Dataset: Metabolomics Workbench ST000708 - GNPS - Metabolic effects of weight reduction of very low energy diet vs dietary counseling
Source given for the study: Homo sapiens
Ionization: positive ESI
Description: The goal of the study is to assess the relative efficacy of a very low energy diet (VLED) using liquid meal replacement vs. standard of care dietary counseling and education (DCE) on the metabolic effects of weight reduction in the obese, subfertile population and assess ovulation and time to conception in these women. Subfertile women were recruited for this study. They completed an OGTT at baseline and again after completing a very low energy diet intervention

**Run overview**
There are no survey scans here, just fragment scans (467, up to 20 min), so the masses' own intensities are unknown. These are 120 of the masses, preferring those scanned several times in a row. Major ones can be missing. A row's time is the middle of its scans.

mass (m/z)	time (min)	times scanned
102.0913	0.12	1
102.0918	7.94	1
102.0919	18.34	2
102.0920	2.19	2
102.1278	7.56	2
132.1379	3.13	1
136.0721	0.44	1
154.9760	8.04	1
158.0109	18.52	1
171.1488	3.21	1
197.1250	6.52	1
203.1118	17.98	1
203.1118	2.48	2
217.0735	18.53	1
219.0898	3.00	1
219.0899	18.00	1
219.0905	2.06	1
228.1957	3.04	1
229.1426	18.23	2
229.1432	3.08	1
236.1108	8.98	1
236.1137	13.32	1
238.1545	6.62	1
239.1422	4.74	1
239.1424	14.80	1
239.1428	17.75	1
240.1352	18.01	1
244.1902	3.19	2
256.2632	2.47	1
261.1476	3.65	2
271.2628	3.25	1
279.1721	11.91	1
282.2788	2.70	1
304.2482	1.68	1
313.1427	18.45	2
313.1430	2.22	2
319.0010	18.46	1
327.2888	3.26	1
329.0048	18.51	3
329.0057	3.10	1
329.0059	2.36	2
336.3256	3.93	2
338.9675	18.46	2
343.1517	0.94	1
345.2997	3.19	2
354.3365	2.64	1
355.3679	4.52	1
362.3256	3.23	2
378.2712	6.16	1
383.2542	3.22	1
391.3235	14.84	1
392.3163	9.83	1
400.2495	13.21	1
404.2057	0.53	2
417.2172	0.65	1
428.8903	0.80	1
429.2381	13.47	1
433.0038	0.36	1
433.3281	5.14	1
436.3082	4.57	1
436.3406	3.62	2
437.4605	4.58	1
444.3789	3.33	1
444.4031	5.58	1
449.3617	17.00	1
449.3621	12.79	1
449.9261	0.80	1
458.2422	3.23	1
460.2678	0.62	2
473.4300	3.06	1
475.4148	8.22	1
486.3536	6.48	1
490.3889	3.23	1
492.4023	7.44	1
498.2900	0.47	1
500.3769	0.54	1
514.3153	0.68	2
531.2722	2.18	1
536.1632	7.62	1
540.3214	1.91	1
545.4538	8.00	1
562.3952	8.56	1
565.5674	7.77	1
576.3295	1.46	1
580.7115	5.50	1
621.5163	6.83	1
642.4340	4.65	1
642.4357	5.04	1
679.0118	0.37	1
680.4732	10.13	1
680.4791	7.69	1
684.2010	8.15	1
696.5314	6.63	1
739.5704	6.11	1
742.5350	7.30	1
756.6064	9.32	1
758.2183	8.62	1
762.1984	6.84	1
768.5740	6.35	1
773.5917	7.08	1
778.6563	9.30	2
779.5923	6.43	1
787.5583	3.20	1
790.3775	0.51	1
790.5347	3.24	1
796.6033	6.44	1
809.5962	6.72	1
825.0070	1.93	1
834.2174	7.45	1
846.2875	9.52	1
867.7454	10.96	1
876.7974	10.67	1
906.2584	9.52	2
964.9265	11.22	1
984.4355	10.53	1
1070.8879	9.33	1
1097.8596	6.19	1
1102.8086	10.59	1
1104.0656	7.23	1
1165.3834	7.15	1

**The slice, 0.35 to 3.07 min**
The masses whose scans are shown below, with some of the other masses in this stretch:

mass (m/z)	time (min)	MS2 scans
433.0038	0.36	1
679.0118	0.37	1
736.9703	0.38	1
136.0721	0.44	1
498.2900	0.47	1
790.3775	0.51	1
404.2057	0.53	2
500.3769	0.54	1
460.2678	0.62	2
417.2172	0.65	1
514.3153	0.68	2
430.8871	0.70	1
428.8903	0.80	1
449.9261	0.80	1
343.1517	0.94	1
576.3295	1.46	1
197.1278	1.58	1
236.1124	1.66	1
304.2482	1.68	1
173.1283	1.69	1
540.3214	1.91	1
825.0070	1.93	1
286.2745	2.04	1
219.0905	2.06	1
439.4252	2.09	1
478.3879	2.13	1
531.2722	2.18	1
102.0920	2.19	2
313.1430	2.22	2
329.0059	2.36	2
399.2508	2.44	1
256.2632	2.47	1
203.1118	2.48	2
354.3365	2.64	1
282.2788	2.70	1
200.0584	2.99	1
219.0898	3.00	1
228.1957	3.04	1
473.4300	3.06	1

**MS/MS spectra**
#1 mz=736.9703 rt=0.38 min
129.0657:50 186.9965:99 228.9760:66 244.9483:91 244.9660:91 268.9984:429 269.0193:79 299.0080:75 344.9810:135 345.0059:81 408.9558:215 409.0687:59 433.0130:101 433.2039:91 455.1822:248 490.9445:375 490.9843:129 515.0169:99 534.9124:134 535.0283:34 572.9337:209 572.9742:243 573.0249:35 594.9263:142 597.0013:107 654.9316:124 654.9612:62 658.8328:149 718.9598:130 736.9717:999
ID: Losses from the precursor: H2O to 718.9598. Fragments with one fitting formula: 129.0657 C5H9N2O2+.

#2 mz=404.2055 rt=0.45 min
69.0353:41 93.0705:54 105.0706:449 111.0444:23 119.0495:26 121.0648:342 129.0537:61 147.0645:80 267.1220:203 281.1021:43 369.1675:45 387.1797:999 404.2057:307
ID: C22H30NO6+; most likely C22H26O6 as [M+NH4]+. No structure assigned. Confidence 0.99.
Peak assignments:
  404.2057 C22H30NO6+ precursor
  387.1797 C22H27O6+ (loss of NH3)
  281.1021 C14H17O6+
  267.1220 C14H19O5+
  147.0645 C6H11O4+
  129.0537 C6H9O3+
  121.0648 C8H9O+
  105.0706 C8H9+
  93.0705 C7H9+
Structure candidates for C22H26O6 [M+NH4]+, most likely first:
  Cc1ccc(C2OC3COC(c4ccc(C)cc4)OC3C(C(O)CO)O2)cc1: 0.47
  Cc1cccc(C2OC3COC(c4cccc(C)c4)OC3C(C(O)CO)O2)c1: 0.06
  Cc1ccccc1C1OC2COC(c3ccccc3C)OC2C(C(O)CO)O1: 0.05
  Cc1ccc(C2OCC(C3OC(c4ccc(C)cc4)OC3C(O)CO)O2)cc1: 0.04
  none of these: 0.38

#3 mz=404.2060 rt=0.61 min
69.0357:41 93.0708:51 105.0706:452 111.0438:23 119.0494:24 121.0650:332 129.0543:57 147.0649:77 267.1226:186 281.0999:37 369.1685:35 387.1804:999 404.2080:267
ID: C22H30NO6+; most likely C22H26O6 as [M+NH4]+. No structure assigned. Confidence 0.99.
Peak assignments:
  404.2080 C22H30NO6+ precursor
  387.1804 C22H27O6+ (loss of NH3)
  267.1226 C14H19O5+
  147.0649 C6H11O4+
  129.0543 C6H9O3+
  121.0650 C8H9O+
  105.0706 C8H9+
  93.0708 C7H9+
Structure candidates for C22H26O6 [M+NH4]+, most likely first:
  Cc1ccc(C2OC3COC(c4ccc(C)cc4)OC3C(C(O)CO)O2)cc1: 0.47
  Cc1cccc(C2OC3COC(c4cccc(C)c4)OC3C(C(O)CO)O2)c1: 0.06
  Cc1ccccc1C1OC2COC(c3ccccc3C)OC2C(C(O)CO)O1: 0.05
  Cc1ccc(C2OCC(C3OC(c4ccc(C)cc4)OC3C(O)CO)O2)cc1: 0.04
  none of these: 0.38

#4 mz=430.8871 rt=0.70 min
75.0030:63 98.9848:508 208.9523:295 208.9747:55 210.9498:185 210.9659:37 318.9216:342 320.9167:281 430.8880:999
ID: Reads as inorganic or metal-containing ion. Confidence 0.80.

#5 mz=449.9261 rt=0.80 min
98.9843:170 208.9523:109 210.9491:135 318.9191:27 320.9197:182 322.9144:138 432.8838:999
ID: Reads as inorganic or metal-containing ion. Confidence 0.65.

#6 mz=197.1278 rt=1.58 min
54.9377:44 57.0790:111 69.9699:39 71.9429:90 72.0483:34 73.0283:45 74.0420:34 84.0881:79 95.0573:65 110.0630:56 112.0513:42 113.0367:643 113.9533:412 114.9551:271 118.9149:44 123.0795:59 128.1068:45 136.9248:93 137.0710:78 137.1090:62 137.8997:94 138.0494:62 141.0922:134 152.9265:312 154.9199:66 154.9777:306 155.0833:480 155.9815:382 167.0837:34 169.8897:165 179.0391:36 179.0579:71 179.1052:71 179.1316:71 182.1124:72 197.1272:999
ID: Best ion formula, uncertain: C10H17N2O2+. This spectrum alone may not be enough to confirm it.

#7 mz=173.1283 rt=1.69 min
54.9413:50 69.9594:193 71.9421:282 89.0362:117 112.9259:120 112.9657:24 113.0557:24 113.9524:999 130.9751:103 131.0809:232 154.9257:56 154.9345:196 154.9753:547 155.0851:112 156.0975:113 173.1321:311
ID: Losses from the precursor: C3H6 to 131.0809. Fragments with one fitting formula: 131.0809 C5H11N2O2+.

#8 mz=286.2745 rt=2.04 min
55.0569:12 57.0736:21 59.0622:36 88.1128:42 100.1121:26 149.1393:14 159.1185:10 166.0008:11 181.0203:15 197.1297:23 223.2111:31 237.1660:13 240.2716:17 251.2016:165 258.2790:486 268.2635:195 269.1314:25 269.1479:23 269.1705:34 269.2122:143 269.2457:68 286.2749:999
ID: Losses from the precursor: H2O to 268.2635, CO to 258.2790. Fragments with one fitting formula: 100.1121 C6H14N+.

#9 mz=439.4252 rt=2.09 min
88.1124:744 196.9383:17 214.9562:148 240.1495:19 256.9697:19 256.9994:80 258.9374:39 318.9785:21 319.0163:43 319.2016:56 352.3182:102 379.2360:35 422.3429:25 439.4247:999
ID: Fragments with one fitting formula: 88.1124 C5H14N+. Candidate ion formulas, none certain: C27H55N2O2+, score 0.08.

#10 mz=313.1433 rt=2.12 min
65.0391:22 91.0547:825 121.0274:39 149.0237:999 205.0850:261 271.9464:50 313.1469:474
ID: [M+H]+ of C19H20O4: Benzyl butyl phthalate, CCCCOC(=O)c1ccccc1C(=O)OCc1ccccc1, or an isomer much like it. Confidence 0.96. Class: Benzene and substituted derivatives.
Peak assignments:
  313.1469 C19H21O4+ precursor
  205.0850 C12H13O3+
  149.0237 C8H5O3+
  91.0547 C7H7+
Structure candidates for C19H20O4 [M+H]+, most likely first:
  Benzyl butyl phthalate, CCCCOC(=O)c1ccccc1C(=O)OCc1ccccc1: 0.42
  none of these: 0.58

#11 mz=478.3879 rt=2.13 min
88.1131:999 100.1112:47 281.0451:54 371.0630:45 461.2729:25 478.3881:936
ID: Best ion formula, uncertain: C29H52NO4+.

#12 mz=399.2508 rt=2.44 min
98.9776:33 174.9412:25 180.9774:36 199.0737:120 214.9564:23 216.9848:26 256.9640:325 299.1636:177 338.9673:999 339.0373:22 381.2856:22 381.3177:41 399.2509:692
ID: Best ion formula, uncertain: C18H40O7P+. Some main peaks are unassigned, so the spectrum may be mixed.

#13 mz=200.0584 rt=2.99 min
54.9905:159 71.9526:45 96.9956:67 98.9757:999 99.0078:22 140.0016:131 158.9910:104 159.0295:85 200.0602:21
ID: Probably not a sample metabolite as such: calcium adduct ion, CaC7H14NO3+. Confidence 0.58.

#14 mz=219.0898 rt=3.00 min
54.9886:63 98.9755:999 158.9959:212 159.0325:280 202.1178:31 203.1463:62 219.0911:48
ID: Reads as metal adduct ion. Confidence 0.71.

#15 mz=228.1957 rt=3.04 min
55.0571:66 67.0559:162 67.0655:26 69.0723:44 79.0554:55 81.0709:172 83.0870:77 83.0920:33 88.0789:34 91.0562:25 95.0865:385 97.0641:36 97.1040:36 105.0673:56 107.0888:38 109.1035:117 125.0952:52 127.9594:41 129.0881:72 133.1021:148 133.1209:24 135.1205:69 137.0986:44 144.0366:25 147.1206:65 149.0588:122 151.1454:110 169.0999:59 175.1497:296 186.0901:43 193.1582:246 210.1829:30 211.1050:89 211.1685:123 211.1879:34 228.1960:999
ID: The ion is C13H26NO2+. This scan alone may not settle the call.

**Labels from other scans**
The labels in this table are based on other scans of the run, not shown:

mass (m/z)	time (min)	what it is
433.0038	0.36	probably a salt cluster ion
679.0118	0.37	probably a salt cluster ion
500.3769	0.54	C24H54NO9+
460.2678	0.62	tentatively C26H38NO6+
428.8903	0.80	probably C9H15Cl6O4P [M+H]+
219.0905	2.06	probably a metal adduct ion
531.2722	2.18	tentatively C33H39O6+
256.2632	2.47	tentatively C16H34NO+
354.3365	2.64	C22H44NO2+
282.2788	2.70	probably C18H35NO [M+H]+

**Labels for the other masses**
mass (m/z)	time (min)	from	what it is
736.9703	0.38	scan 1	unknown
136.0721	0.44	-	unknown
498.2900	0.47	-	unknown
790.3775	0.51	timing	probably [2M+NH4]+ of the molecule that gives 404.2057 (C22H26O6)
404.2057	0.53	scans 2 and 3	probably C22H26O6 [M+NH4]+
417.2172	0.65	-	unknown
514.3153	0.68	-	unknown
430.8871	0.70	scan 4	probably an inorganic or metal-containing ion
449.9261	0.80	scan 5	probably an inorganic or metal-containing ion
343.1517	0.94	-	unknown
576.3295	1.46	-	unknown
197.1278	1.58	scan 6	tentatively C10H17N2O2+
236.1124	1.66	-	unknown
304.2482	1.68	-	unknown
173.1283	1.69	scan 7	unknown
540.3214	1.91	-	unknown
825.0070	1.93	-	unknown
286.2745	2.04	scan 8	unknown
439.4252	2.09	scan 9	unknown
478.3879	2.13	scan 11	tentatively C29H52NO4+
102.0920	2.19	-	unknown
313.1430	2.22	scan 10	Benzyl butyl phthalate or an isomer, C19H20O4 [M+H]+, usually a lab contaminant
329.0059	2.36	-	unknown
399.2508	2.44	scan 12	tentatively C18H40O7P+ (the spectrum may be mixed)
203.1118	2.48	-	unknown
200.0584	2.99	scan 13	probably a calcium adduct ion
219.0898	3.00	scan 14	probably a metal adduct ion
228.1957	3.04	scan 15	probably C13H26NO2+
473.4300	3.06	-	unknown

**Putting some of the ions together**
- At 0.53 min, 2 masses probably come from one molecule, C22H26O6: 404.2057 [M+NH4]+ and 790.3775 [2M+NH4]+.